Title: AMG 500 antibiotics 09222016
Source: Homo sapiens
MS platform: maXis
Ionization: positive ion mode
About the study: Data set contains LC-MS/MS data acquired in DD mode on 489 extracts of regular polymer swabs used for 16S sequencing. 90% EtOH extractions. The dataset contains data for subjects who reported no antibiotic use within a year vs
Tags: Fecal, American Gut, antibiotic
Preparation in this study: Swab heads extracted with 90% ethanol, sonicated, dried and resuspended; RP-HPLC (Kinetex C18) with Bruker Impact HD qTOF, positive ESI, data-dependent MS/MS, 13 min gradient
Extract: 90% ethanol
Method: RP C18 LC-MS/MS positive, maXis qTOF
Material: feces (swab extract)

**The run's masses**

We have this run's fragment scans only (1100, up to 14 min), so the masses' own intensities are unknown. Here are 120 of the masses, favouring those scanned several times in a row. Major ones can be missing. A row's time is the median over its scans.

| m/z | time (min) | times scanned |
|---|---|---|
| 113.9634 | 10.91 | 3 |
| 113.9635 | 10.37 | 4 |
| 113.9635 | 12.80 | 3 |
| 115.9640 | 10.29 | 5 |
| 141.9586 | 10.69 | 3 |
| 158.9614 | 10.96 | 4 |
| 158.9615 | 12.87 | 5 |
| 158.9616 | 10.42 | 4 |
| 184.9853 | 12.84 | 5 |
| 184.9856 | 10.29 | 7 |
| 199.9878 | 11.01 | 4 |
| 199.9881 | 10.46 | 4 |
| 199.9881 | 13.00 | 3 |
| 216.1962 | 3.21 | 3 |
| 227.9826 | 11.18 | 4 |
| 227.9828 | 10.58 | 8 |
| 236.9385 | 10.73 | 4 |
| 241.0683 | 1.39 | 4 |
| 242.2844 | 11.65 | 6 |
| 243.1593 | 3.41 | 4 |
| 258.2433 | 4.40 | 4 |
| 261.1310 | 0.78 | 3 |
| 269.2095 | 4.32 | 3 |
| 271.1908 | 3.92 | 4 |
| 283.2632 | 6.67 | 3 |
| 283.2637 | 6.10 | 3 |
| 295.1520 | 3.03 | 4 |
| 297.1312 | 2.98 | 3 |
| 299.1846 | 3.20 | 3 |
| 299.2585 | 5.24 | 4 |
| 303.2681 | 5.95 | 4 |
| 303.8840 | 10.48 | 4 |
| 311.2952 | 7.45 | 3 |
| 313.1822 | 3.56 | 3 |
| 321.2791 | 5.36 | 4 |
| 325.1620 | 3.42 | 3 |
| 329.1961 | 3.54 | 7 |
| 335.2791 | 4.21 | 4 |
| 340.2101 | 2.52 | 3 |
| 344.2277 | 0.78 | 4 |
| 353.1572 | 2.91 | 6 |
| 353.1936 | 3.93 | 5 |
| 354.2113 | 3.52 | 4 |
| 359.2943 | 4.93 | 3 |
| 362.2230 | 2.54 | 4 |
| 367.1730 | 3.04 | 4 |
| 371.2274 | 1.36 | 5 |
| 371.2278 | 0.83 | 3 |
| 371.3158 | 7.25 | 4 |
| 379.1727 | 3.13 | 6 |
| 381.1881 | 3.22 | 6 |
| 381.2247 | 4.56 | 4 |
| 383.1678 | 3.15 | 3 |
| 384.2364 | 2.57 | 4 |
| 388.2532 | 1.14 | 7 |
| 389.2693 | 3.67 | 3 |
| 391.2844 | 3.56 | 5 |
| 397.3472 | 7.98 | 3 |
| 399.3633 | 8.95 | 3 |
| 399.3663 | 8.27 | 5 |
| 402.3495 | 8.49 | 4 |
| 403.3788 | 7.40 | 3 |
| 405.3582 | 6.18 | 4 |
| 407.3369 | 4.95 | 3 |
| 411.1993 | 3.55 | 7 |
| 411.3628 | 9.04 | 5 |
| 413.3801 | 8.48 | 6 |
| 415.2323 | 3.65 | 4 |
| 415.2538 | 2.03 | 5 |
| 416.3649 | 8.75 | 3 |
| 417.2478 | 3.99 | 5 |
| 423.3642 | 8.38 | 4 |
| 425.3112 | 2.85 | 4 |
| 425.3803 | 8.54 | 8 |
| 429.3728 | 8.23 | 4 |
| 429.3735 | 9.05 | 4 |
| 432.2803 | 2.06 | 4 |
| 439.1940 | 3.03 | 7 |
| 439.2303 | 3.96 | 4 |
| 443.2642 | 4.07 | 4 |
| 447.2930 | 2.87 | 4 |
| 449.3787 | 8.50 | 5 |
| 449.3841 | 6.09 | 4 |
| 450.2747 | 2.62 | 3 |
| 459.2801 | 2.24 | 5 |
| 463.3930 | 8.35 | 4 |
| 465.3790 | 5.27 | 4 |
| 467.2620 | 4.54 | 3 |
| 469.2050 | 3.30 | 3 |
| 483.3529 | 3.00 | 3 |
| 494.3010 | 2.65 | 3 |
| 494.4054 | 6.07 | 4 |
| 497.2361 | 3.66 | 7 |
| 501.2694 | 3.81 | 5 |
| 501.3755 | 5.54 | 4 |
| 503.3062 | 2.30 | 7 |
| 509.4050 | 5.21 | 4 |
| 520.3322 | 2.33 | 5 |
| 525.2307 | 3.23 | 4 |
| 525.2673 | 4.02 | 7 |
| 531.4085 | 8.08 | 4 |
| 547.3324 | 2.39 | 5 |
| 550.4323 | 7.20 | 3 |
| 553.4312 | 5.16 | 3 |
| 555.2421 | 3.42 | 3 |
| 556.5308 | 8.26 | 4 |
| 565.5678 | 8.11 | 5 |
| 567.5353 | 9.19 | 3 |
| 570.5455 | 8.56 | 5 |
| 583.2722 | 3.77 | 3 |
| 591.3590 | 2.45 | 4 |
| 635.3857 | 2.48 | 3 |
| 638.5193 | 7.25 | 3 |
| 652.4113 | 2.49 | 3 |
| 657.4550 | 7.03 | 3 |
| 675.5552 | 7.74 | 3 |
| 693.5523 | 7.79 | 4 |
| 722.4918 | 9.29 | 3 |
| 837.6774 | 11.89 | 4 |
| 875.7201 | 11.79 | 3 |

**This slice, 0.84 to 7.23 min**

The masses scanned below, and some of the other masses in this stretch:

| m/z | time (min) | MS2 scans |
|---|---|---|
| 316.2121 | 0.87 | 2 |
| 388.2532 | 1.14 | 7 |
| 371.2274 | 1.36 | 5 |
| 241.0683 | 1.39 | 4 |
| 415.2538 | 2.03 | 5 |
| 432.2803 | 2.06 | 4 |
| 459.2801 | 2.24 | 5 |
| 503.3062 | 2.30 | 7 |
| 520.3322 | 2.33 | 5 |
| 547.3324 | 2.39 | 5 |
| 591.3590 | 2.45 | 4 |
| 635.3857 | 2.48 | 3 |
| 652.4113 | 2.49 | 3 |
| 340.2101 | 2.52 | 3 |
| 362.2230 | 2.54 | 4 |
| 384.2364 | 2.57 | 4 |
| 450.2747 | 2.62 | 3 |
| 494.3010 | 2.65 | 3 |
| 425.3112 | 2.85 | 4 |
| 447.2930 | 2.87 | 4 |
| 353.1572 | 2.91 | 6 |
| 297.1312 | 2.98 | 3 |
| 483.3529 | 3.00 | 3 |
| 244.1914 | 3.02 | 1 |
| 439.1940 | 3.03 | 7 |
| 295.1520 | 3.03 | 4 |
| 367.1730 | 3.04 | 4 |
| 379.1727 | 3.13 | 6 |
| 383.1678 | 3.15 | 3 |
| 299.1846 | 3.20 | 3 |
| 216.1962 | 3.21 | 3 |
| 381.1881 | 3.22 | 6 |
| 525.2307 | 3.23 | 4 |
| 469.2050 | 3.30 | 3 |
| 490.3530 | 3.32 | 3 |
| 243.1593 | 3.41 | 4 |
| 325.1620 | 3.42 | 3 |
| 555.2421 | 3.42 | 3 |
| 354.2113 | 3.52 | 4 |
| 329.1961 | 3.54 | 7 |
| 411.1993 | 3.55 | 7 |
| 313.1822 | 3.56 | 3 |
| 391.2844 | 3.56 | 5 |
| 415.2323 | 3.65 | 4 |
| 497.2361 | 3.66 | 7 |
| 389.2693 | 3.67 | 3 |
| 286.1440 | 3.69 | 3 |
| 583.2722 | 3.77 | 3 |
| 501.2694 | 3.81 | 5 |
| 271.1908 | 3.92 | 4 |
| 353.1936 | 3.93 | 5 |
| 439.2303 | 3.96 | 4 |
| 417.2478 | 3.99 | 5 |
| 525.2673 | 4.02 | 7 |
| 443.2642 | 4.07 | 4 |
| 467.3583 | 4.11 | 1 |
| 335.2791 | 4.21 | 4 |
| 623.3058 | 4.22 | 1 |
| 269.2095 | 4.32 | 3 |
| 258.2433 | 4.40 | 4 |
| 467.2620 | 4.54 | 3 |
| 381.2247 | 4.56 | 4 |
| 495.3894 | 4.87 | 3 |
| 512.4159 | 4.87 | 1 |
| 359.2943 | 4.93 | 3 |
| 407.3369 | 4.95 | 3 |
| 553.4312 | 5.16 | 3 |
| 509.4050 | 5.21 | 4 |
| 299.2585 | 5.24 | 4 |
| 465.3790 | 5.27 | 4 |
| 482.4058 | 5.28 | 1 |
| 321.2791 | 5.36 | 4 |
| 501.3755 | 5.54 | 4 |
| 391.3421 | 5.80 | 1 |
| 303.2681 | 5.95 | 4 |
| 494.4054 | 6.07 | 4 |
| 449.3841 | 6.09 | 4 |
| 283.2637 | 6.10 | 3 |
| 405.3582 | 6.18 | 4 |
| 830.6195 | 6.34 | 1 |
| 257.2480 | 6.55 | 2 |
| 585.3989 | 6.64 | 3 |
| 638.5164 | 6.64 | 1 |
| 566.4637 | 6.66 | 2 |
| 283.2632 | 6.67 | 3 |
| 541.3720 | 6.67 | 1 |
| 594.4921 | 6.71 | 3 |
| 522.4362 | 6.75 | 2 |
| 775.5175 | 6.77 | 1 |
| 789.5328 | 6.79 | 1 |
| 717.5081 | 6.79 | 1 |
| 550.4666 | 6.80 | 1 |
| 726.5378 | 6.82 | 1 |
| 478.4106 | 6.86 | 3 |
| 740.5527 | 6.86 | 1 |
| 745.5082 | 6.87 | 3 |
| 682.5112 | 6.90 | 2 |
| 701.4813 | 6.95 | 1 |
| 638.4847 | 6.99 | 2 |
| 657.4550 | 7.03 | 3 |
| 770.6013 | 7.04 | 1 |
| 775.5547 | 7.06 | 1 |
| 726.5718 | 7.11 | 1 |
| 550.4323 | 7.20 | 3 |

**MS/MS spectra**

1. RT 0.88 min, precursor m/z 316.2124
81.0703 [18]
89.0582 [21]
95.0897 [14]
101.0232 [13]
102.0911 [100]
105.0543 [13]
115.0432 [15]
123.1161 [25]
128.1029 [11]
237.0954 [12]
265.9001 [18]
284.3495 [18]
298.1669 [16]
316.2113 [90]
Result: Ion formula probably C16H30NO5+.
Peak formulas, by exact mass: 81.0703 C6H9+ | 101.0232 C4H5O3+ | 102.0911 C5H12NO+ | 105.0543 C4H9O3+ | 123.1161 C9H15+ loss of C7H15NO5 | 316.2113 C16H30NO5+ precursor

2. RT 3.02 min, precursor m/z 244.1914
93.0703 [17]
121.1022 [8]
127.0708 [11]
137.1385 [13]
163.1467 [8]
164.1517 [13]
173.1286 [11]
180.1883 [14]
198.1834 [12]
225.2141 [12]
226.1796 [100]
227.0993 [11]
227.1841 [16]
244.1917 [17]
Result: Ion formula C13H26NO3+; adduct and structure open.
Peak formulas, by exact mass: 93.0703 C7H9+ | 226.1796 C13H24NO2+ loss of H2O | 244.1917 C13H26NO3+ precursor
Candidates for C13H25NO3 [M+H]+, with the chance of each: 0.13 N-Undecanoylglycine, CCCCCCCCCCC(=O)NCC(=O)O | 0.87 not listed

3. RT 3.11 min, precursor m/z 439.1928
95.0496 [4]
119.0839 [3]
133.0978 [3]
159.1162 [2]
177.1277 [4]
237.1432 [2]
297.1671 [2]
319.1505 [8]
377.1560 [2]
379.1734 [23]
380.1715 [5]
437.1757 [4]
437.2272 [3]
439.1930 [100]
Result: C20H32NaO9+; most likely C20H32O9 as [M+Na]+. No structure assigned. Class: Carboxylic acids and derivatives.
Peak formulas, by exact mass: 95.0496 C6H7O+ | 159.1162 C12H15+ | 177.1277 C12H17O+ | 297.1671 C14H26NaO5+ loss of C6H6O4 | 319.1505 C16H24NaO5+ loss of C4H8O4 | 377.1560 C18H26NaO7+ loss of C2H6O2 | 379.1734 C18H28NaO7+ loss of C2H4O2 | 439.1930 C20H32NaO9+ precursor
Candidates for C20H32O9 [M+Na]+, with the chance of each: 0.08 CCCCC(OC(C)=O)C(OC(C)=O)C(OC(C)=O)C(CCCC=O)OC(C)=O | 0.07 CC(=O)OC(C)CC(CC(CC1CC(OC(C)=O)CCO1)OC(C)=O)OC(C)=O | 0.85 not listed

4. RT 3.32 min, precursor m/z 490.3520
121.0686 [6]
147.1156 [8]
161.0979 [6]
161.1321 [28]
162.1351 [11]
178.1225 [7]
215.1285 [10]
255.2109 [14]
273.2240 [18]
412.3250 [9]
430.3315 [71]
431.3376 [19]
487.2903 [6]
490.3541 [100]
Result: C29H48NO5+; most likely C29H47NO5 as [M+H]+. No structure assigned.
Peak formulas, by exact mass: 161.1321 C12H17+ | 178.1225 C11H16NO+ | 215.1285 C11H19O4+ | 255.2109 C19H27+ | 430.3315 C27H44NO3+ loss of C2H4O2 | 490.3541 C29H48NO5+ precursor
Candidates for C29H47NO5 [M+H]+, with the chance of each: 0.15 CC(=O)OC1CC(CO)CNC12OC1CC3C4CCC5CC(O)CCC5(C)C4CCC3(C)C1C2C (in silico) | 0.03 CC(=O)OC1CCC2(C)C(CCC3C2CCC2(C)C3CC3OC4(NCC(CO)CC4O)C(C)C32)C1 (in silico) | 0.82 not listed

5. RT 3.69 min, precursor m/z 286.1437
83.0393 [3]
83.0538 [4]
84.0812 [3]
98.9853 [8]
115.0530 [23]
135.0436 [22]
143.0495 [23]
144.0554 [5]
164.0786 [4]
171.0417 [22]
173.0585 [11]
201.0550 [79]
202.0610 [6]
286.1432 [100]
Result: Ion formula C17H20NO3+; adduct and structure open. Class: Benzodioxoles.
Peak formulas, by exact mass: 84.0812 C5H10N+ | 135.0436 C8H7O2+ loss of C9H13NO | 143.0495 C10H7O+ loss of C7H13NO2 | 173.0585 C11H9O2+ loss of C6H11NO | 201.0550 C12H9O3+ loss of C5H11N | 286.1432 C17H20NO3+ precursor

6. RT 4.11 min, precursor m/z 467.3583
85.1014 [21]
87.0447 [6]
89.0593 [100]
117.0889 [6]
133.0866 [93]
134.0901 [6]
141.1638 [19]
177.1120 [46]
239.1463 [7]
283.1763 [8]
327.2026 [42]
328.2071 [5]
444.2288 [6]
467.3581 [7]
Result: C24H51O8+; most likely C24H50O8 as [M+H]+. No structure assigned.
Peak formulas, by exact mass: 85.1014 C6H13+ | 87.0447 C4H7O2+ | 89.0593 C4H9O2+ | 133.0866 C6H13O3+ | 141.1638 C10H21+ | 177.1120 C8H17O4+ | 283.1763 C12H27O7+ loss of C12H24O | 327.2026 C14H31O8+ loss of C10H20 | 467.3581 C24H51O8+ precursor
Candidates for C24H50O8 [M+H]+, with the chance of each: 0.46 CCCCCCCCCCOCCOCCOCCOCCOCCOCCOCCO | 0.54 not listed

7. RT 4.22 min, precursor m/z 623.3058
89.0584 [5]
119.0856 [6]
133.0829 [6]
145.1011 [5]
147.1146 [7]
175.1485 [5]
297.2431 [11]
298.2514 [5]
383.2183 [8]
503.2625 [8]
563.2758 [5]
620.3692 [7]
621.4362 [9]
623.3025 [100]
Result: Low-mass fragments fit 145.1011 C11H13+, 119.0856 C9H11+.

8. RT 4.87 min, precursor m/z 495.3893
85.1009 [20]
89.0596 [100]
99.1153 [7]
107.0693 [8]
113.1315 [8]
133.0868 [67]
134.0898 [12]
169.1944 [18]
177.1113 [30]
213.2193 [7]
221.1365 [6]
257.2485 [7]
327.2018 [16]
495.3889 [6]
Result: Level 3: related to the [M+H]+ ion of Laureth-5, CCCCCCCCCCCCOCCOCCOCCOCCOCCO, with +C4H8O2 (+88.0524 Da). That gives C26H54O8 ([M+H]+). The scaffold is a hypothesis.
Peak formulas, by exact mass: 85.1009 C6H13+ | 89.0596 C4H9O2+ | 113.1315 C8H17+ | 133.0868 C6H13O3+ | 169.1944 C12H25+ | 177.1113 C8H17O4+ | 257.2485 C16H33O2+ | 327.2018 C14H31O8+ loss of C12H24 | 495.3889 C26H55O8+ precursor

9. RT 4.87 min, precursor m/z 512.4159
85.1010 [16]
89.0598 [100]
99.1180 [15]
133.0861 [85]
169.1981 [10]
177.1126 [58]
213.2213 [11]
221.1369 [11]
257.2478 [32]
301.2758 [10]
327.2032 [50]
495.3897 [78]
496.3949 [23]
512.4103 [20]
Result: Comes out with scan 8, and together they fit one molecule, C26H54O8, as [M+H]+ there and [M+NH4]+ here. Tentatively Dodecylheptaglycol, CCCCCCCCCCCCOCCOCCOCCOCCOCCOCCOCCO or a related isomer (C26H54O8, [M+NH4]+).
Peak formulas, by exact mass: 85.1010 C6H13+ | 89.0598 C4H9O2+ | 133.0861 C6H13O3+ | 177.1126 C8H17O4+ | 213.2213 C14H29O+ | 221.1369 C10H21O5+ | 257.2478 C16H33O2+ | 327.2032 C14H31O8+ loss of C12H27N | 495.3897 C26H55O8+ loss of NH3 | 512.4103 C26H58NO8+ precursor

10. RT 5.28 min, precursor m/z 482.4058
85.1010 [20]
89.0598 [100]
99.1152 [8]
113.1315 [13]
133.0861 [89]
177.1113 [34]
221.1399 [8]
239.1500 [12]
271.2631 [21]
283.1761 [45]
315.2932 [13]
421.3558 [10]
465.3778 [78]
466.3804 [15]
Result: C25H56NO7+; most likely C25H52O7 as [M+NH4]+. No structure assigned. Class: Organooxygen compounds.
Peak formulas, by exact mass: 85.1010 C6H13+ | 113.1315 C8H17+ | 239.1500 C10H23O6+ | 283.1761 C12H27O7+ loss of C13H29N | 465.3778 C25H53O7+ loss of NH3

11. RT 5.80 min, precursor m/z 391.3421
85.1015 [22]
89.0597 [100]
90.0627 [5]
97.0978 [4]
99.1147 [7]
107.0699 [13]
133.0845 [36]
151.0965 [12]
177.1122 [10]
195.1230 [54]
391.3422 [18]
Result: C22H47O5+; most likely C22H46O5 as [M+H]+. No structure assigned. Class: Organooxygen compounds.
Peak formulas, by exact mass: 85.1015 C6H13+ | 107.0699 C4H11O3+ | 151.0965 C6H15O4+ | 195.1230 C8H19O5+ loss of C14H28
Candidates for C22H46O5 [M+H]+, with the chance of each: 0.48 2-[2-[2-(2-tetradecoxyethoxy)ethoxy]ethoxy]ethanol, CCCCCCCCCCCCCCOCCOCCOCCOCCO | 0.52 not listed

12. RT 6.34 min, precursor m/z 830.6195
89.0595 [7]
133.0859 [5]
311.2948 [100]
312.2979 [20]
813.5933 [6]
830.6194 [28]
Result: C42H88NO14+; most likely C42H84O14 as [M+NH4]+. No structure assigned.
Peak formulas, by exact mass: 89.0595 C4H9O2+ | 133.0859 C6H13O3+ | 311.2948 C20H39O2+ | 813.5933 C42H85O14+ loss of NH3 | 830.6194 C42H88NO14+ precursor
Candidates for C42H84O14 [M+NH4]+, with the chance of each: 0.63 CCCCCCCCCCCCCCCCCC(=O)OCCOCCOCCOCCOCCOCCOCCOCCOCCOCCOCCOCCO | 0.37 not listed

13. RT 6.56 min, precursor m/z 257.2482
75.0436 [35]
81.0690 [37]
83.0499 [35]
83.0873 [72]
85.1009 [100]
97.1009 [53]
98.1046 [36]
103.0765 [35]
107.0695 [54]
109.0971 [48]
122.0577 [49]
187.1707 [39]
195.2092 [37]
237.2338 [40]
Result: Low-mass fragments fit 97.1009 C7H13+, 85.1009 C6H13+, 75.0436 C3H7O2+.

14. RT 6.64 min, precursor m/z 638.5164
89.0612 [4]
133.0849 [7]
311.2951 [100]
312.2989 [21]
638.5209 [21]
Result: [M+NH4]+ of C34H68O9; probably CCCCCCCCCCCCCCCCCC(=O)OCCOCCOCCOCCOCCOCCOCCOCC or a near isomer.
Peak formulas, by exact mass: 311.2951 C20H39O2+ | 638.5209 C34H72NO9+ precursor

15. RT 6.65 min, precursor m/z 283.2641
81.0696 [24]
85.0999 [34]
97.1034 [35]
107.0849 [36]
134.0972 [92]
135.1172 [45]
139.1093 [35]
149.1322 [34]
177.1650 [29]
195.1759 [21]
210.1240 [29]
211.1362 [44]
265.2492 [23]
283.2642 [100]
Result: Ion formula C18H35O2+; adduct and structure open. May be an in-source fragment.

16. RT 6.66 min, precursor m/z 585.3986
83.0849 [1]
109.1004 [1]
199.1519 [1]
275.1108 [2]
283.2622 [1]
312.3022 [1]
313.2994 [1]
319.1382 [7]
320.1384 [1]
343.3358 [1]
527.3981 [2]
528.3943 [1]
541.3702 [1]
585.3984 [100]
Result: Tentatively CCCCCCCCCCCCCCCCCC(=O)OCCOCCOCCOCCOCCOCC(=O)O or a related isomer (C30H58O9, [M+Na]+).
Peak formulas, by exact mass: 83.0849 C6H11+ | 109.1004 C8H13+ | 283.2622 C18H35O2+ | 585.3984 C30H58NaO9+ precursor

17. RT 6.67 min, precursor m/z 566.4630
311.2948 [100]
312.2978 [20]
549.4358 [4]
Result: [M+NH4]+ of C30H60O8; probably CCCCCCCCCCCCCCCCCC(=O)OCCOCCOCCOCCOCCOCCO or a near isomer.
Peak formulas, by exact mass: 311.2948 C20H39O2+ | 549.4358 C30H61O8+ loss of NH3

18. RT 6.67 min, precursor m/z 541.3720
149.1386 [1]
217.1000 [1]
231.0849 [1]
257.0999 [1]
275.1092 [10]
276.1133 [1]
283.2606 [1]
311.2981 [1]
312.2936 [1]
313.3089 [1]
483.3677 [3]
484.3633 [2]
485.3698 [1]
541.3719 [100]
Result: [M+Na]+ of C28H54O8; probably CCCCCCCCCCCCCCCCCC(=O)OCCOCCOCCOCCOCC(=O)O or a near isomer.
Peak formulas, by exact mass: 257.0999 C10H18NaO6+ | 275.1092 C10H20NaO7+ | 313.3089 C20H41O2+ | 541.3719 C28H54NaO8+ precursor

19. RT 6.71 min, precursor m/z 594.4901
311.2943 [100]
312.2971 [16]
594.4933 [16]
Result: Tentatively CCCCCCCCCCCCCCCCCC(=O)OCCOCCOCCOCCOCCOCCOCC or a related isomer (C32H64O8, [M+NH4]+). Class: Fatty Acyls.
Peak formulas, by exact mass: 311.2943 C20H39O2+ | 594.4933 C32H68NO8+ precursor

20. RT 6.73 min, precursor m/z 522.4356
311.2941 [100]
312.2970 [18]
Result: Ion formula C28H60NO7+; adduct and structure open. Some main peaks are unassigned, so the spectrum may be mixed.

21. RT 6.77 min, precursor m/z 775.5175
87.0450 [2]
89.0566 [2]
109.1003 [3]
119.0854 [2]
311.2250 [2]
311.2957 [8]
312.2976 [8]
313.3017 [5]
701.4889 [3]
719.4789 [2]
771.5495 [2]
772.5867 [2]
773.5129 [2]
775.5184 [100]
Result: Low-mass fragments fit 119.0854 C9H11+, 109.1003 C8H13+, 87.0450 C4H7O2+.

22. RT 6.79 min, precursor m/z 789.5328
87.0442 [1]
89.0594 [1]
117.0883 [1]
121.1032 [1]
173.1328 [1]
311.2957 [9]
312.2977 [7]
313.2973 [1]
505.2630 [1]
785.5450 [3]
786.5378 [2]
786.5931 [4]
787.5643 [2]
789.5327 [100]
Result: Ion formula probably C40H78NaO13+. Another ion of the same compound would help confirm this.

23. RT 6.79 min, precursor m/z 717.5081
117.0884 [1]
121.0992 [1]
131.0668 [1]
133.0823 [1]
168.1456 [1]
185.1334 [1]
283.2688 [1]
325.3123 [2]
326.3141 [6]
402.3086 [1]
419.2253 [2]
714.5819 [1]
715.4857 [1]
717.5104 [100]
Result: No confident match or formula.

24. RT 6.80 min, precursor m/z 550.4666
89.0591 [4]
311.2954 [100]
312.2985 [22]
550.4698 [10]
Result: Ion formula C30H64NO7+; adduct and structure open. Some main peaks are unassigned, so the spectrum may be mixed.

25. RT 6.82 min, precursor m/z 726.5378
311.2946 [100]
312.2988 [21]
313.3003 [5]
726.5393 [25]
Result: C37H76NO12+; most likely C37H72O12 as [M+NH4]+. No structure assigned.
Peak formulas, by exact mass: 311.2946 C20H39O2+ | 726.5393 C37H76NO12+ precursor
Candidates for C37H72O12 [M+NH4]+, with the chance of each: 0.45 CCCCCCCCCCCCCCCCCC(=O)OCCOCCOCCOCCOCCOCCOCCOCCOCCC(=O)O | 0.20 CCCCCCCCCCCCCCCCCC(=O)OCCOCCOCCOCCOCCOCCOCCOCCOCC(=O)OC | 0.35 not listed

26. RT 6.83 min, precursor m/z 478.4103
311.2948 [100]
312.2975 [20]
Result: Ion formula C26H56NO6+; adduct and structure open. Some main peaks are unassigned, so the spectrum may be mixed.

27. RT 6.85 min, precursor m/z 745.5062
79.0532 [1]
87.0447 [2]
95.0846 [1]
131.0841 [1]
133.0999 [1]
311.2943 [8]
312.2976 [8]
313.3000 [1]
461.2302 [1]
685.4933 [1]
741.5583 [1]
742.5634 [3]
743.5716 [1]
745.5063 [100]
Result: Ion formula probably C38H74NaO12+.

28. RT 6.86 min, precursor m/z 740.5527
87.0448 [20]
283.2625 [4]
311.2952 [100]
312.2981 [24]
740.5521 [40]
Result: Tentatively CCCCCCCCCCCCCCCCCC(=O)OCCOCCOCCOCCOCCOCCOCCOCCOCCOC(C)=O or a related isomer (C38H74O12, [M+NH4]+).
Peak formulas, by exact mass: 87.0448 C4H7O2+ | 283.2625 C18H35O2+ | 311.2952 C20H39O2+ | 740.5521 C38H78NO12+ precursor

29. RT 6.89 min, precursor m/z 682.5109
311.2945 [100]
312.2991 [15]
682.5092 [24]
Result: Ion formula probably C35H72NO11+.
Peak formulas, by exact mass: 311.2945 C20H39O2+ | 682.5092 C35H72NO11+ precursor
Candidates for C35H68O11 [M+NH4]+, with the chance of each: 0.12 CCCCCCCCCCCCCCCCCC(=O)OCCOCCOCCOCCOCCOCCOCCOCC(=O)OC | 0.06 CCCCCCCCCCCCCCCCCC(=O)OCCOCCOCCOCCOCCOCCOCCOCCC(=O)O | 0.05 CCCCCCCCCCCCCCCCCC(=O)OCCOCCOCCOCCOCCOCCOCCOCCOC=O (in silico) | 0.77 not listed

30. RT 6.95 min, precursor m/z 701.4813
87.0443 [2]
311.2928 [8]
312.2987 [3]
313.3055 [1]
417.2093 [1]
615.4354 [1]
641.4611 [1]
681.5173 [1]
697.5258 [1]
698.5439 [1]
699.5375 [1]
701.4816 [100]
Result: [M+Na]+ of C36H70O11; probably CCCCCCCCCCCCCCCCCC(=O)OCCOCCOCCOCCOCCOCCOCCOCCOC(C)=O or a near isomer.
Peak formulas, by exact mass: 87.0443 C4H7O2+ | 311.2928 C20H39O2+ | 417.2093 C18H34NaO9+ | 701.4816 C36H70NaO11+ precursor

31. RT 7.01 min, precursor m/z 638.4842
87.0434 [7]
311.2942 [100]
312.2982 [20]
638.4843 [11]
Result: Tentatively CCCCCCCCCCCCCCCCCC(=O)OCCOCCOCCOCCOCCOCCOCCC(=O)O or a related isomer (C33H64O10, [M+NH4]+).
Peak formulas, by exact mass: 87.0434 C4H7O2+ | 311.2942 C20H39O2+ | 638.4843 C33H68NO10+ precursor

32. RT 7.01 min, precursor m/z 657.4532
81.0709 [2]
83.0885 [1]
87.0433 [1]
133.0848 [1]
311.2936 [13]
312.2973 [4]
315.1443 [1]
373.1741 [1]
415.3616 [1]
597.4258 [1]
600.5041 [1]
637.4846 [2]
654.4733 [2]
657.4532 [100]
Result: Tentatively CCCCCCCCCCCCCCCCCC(=O)OCCOCCOCCOCCOCCOCCOCCOC(C)=O or a related isomer (C34H66O10, [M+Na]+). This scan alone may not settle the call.
Peak formulas, by exact mass: 81.0709 C6H9+ | 87.0433 C4H7O2+ | 311.2936 C20H39O2+ | 315.1443 C15H23O7+ | 657.4532 C34H66NaO10+ precursor

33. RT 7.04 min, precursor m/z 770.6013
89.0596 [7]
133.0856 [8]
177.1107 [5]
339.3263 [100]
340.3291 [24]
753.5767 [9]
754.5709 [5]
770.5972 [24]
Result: C40H84NO12+; most likely C40H80O12 as [M+NH4]+. No structure assigned.
Peak formulas, by exact mass: 89.0596 C4H9O2+ | 133.0856 C6H13O3+ | 339.3263 C22H43O2+ | 753.5767 C40H81O12+ loss of NH3 | 754.5709 C39H80NO12+ loss of CH4 | 770.5972 C40H84NO12+ precursor
Candidates for C40H80O12 [M+NH4]+, with the chance of each: 0.14 CCCCCCCCCCCCCCCCCCCC(=O)OCCOCCOCCOCCOCCOCCOCCOCCOCCOCCO (in silico) | 0.03 CCCCCCCCC=CCCCCCCCCOCCOCCOCCOCCOCCOCCOCCOCCOCCOCCOCCO (in silico) | 0.83 not listed

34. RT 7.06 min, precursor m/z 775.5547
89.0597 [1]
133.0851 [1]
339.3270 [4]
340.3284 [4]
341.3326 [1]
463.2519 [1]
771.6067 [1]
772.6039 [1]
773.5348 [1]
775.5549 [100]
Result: Appears at about the same time as scan 33, and the two masses fit one molecule, C40H80O12, as [M+NH4]+ there and [M+Na]+ here. That would make the ion C40H80NaO12+.

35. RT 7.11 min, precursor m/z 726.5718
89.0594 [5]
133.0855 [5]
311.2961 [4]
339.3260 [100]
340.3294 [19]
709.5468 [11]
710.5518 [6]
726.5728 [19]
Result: C38H80NO11+; most likely C38H76O11 as [M+NH4]+. No structure assigned.
Peak formulas, by exact mass: 311.2961 C20H39O2+ | 339.3260 C22H43O2+ | 709.5468 C38H77O11+ loss of NH3 | 726.5728 C38H80NO11+ precursor
Candidates for C38H76O11 [M+NH4]+, with the chance of each: 0.23 CCCCCCCCC=CCCCCCCCCOCCOCCOCCOCCOCCOCCOCCOCCOCCOCCO | 0.11 CCCCCCCCCCCCCCCCCCCC(=O)OCCOCCOCCOCCOCCOCCOCCOCCOCCO (in silico) | 0.66 not listed

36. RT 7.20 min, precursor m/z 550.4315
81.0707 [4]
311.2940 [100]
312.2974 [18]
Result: Candidate ion formulas, none certain: C29H60NO8+ 0.36.

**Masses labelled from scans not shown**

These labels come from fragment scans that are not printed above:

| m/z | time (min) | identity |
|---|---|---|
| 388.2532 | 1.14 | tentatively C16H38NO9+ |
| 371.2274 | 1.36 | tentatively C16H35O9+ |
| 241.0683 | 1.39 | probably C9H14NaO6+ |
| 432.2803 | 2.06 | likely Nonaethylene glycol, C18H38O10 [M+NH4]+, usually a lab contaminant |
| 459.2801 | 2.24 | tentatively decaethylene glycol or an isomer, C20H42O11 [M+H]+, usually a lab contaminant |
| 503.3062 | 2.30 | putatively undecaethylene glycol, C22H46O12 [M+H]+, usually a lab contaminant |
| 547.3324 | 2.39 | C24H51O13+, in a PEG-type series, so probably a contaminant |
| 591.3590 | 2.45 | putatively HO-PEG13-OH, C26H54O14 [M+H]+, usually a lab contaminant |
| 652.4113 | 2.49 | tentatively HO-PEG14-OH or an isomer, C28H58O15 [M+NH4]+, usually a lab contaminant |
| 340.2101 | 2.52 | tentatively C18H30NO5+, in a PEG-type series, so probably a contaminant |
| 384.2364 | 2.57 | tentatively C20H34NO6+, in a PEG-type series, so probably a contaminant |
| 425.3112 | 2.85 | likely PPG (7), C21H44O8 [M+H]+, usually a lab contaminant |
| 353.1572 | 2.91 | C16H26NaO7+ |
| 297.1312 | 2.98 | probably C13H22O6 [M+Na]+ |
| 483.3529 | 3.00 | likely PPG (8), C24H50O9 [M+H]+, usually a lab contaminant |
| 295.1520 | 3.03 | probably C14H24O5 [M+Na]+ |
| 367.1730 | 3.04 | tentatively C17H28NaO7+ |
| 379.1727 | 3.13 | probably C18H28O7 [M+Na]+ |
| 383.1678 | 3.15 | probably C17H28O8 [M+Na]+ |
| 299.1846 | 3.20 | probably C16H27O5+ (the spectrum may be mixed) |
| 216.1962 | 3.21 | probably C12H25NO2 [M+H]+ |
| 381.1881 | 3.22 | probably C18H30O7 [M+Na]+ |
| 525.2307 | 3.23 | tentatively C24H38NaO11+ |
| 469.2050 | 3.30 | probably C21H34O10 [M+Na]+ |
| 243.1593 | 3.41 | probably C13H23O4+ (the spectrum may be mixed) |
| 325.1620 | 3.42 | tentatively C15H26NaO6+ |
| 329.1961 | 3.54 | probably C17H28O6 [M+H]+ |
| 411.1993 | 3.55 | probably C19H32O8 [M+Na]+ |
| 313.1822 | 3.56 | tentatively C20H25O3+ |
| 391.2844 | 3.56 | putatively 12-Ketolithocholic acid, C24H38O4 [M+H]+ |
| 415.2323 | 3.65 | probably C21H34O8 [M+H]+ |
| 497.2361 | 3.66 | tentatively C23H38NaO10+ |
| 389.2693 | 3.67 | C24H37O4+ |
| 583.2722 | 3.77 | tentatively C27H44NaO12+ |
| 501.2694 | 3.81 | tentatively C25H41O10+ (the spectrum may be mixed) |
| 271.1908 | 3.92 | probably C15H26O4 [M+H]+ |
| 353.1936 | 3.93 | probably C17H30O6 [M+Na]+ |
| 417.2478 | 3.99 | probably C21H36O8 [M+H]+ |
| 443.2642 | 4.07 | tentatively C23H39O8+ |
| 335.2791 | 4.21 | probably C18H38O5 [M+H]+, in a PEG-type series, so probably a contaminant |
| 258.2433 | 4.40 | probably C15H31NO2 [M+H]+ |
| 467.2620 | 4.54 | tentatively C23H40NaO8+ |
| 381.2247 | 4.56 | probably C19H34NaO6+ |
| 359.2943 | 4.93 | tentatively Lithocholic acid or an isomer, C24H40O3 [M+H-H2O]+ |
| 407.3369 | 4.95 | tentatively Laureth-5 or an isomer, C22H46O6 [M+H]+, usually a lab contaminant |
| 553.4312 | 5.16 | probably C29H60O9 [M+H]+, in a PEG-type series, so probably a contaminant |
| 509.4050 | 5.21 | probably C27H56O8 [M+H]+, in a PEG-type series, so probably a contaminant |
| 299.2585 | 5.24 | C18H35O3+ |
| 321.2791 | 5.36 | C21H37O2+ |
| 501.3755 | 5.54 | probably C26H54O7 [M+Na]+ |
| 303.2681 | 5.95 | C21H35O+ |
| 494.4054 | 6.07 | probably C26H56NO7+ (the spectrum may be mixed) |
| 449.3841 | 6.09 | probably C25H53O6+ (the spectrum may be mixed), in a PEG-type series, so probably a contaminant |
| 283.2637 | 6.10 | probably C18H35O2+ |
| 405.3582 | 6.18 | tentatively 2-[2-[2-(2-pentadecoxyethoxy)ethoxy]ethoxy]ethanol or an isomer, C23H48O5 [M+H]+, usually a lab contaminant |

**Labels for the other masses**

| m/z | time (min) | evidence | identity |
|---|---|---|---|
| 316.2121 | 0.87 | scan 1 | tentatively C16H30NO5+ |
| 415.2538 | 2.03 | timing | probably [M+H]+ of the molecule that gives 432.2803 (likely Nonaethylene glycol), usually a lab contaminant |
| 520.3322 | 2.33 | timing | probably [M+NH4]+ of the molecule that gives 503.3062 (putatively undecaethylene glycol), usually a lab contaminant |
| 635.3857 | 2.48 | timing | probably [M+H]+ of the molecule that gives 652.4113 (tentatively HO-PEG14-OH or an isomer), usually a lab contaminant |
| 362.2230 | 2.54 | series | probably a PEG-type polymer or detergent, in a series with steps of C2H4O |
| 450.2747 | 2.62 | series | probably a PEG-type polymer or detergent, in a series with steps of C2H4O |
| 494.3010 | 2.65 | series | probably a PEG-type polymer or detergent, in a series with steps of C2H4O |
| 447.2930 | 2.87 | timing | probably [M+Na]+ of the molecule that gives 425.3112 (likely PPG (7)), usually a lab contaminant |
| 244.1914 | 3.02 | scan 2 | C13H26NO3+ |
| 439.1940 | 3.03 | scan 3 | probably C20H32O9 [M+Na]+ |
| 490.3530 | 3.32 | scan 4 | probably C29H47NO5 [M+H]+ |
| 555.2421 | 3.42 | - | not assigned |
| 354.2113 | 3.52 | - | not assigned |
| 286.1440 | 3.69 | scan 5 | C17H20NO3+ |
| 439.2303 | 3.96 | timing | probably [M+Na]+ of the molecule that gives 417.2478 (C21H36O8) |
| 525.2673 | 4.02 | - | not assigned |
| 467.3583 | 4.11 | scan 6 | probably C24H50O8 [M+H]+, in a PEG-type series, so probably a contaminant |
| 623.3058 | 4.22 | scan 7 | not assigned |
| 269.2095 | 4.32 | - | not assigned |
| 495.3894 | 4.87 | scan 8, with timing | probably [M+H]+ of the molecule that gives 512.4159 (tentatively Dodecylheptaglycol or an isomer), usually a lab contaminant |
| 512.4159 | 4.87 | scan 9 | tentatively Dodecylheptaglycol or an isomer, C26H54O8 [M+NH4]+, usually a lab contaminant |
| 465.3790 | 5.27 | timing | probably [M+H]+ of the molecule that gives 482.4058 (C25H52O7) |
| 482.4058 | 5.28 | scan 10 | probably C25H52O7 [M+NH4]+ |
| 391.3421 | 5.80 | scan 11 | probably C22H46O5 [M+H]+, in a PEG-type series, so probably a contaminant |
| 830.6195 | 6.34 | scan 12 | probably C42H84O14 [M+NH4]+ |
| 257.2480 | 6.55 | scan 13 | not assigned |
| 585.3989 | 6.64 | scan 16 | tentatively CCCCCCCCCCCCCCCCCC(=O)OCCOCCOCCOCCOCCOCC(=O)O or an isomer, C30H58O9 [M+Na]+, usually a lab contaminant |
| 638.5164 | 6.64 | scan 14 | likely CCCCCCCCCCCCCCCCCC(=O)OCCOCCOCCOCCOCCOCCOCCOCC or an isomer, C34H68O9 [M+NH4]+, usually a lab contaminant |
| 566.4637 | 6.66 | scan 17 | likely CCCCCCCCCCCCCCCCCC(=O)OCCOCCOCCOCCOCCOCCO or an isomer, C30H60O8 [M+NH4]+, usually a lab contaminant |
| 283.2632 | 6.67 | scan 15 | probably C18H35O2+ |
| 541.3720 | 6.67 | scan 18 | likely CCCCCCCCCCCCCCCCCC(=O)OCCOCCOCCOCCOCC(=O)O or an isomer, C28H54O8 [M+Na]+, usually a lab contaminant |
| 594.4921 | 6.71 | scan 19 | tentatively CCCCCCCCCCCCCCCCCC(=O)OCCOCCOCCOCCOCCOCCOCC or an isomer, C32H64O8 [M+NH4]+, usually a lab contaminant |
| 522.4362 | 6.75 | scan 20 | probably C28H60NO7+ (the spectrum may be mixed) |
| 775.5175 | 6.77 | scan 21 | not assigned |
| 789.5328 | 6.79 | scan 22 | tentatively C40H78NaO13+ |
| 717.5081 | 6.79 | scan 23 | not assigned |
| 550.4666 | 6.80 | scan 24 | probably C30H64NO7+ (the spectrum may be mixed) |
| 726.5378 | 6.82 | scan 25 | probably C37H72O12 [M+NH4]+ |
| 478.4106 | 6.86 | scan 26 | probably C26H56NO6+ (the spectrum may be mixed) |
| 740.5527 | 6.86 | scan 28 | tentatively CCCCCCCCCCCCCCCCCC(=O)OCCOCCOCCOCCOCCOCCOCCOCCOCCOC(C)=O or an isomer, C38H74O12 [M+NH4]+, usually a lab contaminant |
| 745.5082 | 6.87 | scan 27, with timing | probably [M+Na]+ of the molecule that gives 740.5527 (C38H74O12), usually a lab contaminant |
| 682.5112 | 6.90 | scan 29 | tentatively C35H72NO11+ |
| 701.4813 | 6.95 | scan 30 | likely CCCCCCCCCCCCCCCCCC(=O)OCCOCCOCCOCCOCCOCCOCCOCCOC(C)=O or an isomer, C36H70O11 [M+Na]+, usually a lab contaminant |
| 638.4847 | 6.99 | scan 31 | tentatively CCCCCCCCCCCCCCCCCC(=O)OCCOCCOCCOCCOCCOCCOCCC(=O)O or an isomer, C33H64O10 [M+NH4]+, usually a lab contaminant |
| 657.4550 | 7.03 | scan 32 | tentatively CCCCCCCCCCCCCCCCCC(=O)OCCOCCOCCOCCOCCOCCOCCOC(C)=O or an isomer, C34H66O10 [M+Na]+, usually a lab contaminant |
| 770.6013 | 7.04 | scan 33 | probably C40H80O12 [M+NH4]+ |
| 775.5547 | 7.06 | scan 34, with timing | probably [M+Na]+ of the molecule that gives 770.6013 (C40H80O12) |
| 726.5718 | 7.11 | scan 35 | probably C38H76O11 [M+NH4]+ |
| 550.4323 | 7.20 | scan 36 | not assigned |

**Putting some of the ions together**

- At 2.06 min, 2 masses probably come from one molecule, likely Nonaethylene glycol (C18H38O10), usually a lab contaminant: 432.2803 [M+NH4]+ and 415.2538 [M+H]+.
- At 2.30 min, 2 masses probably come from one molecule, putatively undecaethylene glycol (C22H46O12), usually a lab contaminant: 503.3062 [M+H]+ and 520.3322 [M+NH4]+.
- At 2.49 min, 2 masses probably come from one molecule, tentatively HO-PEG14-OH or an isomer (C28H58O15), usually a lab contaminant: 652.4113 [M+NH4]+ and 635.3857 [M+H]+.
- At 2.85 min, 2 masses probably come from one molecule, likely PPG (7) (C21H44O8), usually a lab contaminant: 425.3112 [M+H]+ and 447.2930 [M+Na]+.
- At 3.99 min, 2 masses probably come from one molecule, C21H36O8: 417.2478 [M+H]+ and 439.2303 [M+Na]+.
- At 4.87 min, 2 masses probably come from one molecule, tentatively Dodecylheptaglycol or an isomer (C26H54O8), usually a lab contaminant: 512.4159 [M+NH4]+ and 495.3894 [M+H]+.
- At 5.28 min, 2 masses probably come from one molecule, C25H52O7: 482.4058 [M+NH4]+ and 465.3790 [M+H]+.
- At 6.86 min, 2 masses probably come from one molecule, tentatively CCCCCCCCCCCCCCCCCC(=O)OCCOCCOCCOCCOCCOCCOCCOCCOCCOC(C)=O or an isomer (C38H74O12), usually a lab contaminant: 740.5527 [M+NH4]+ and 745.5082 [M+Na]+.
- At 7.04 min, 2 masses probably come from one molecule, C40H80O12: 770.6013 [M+NH4]+ and 775.5547 [M+Na]+.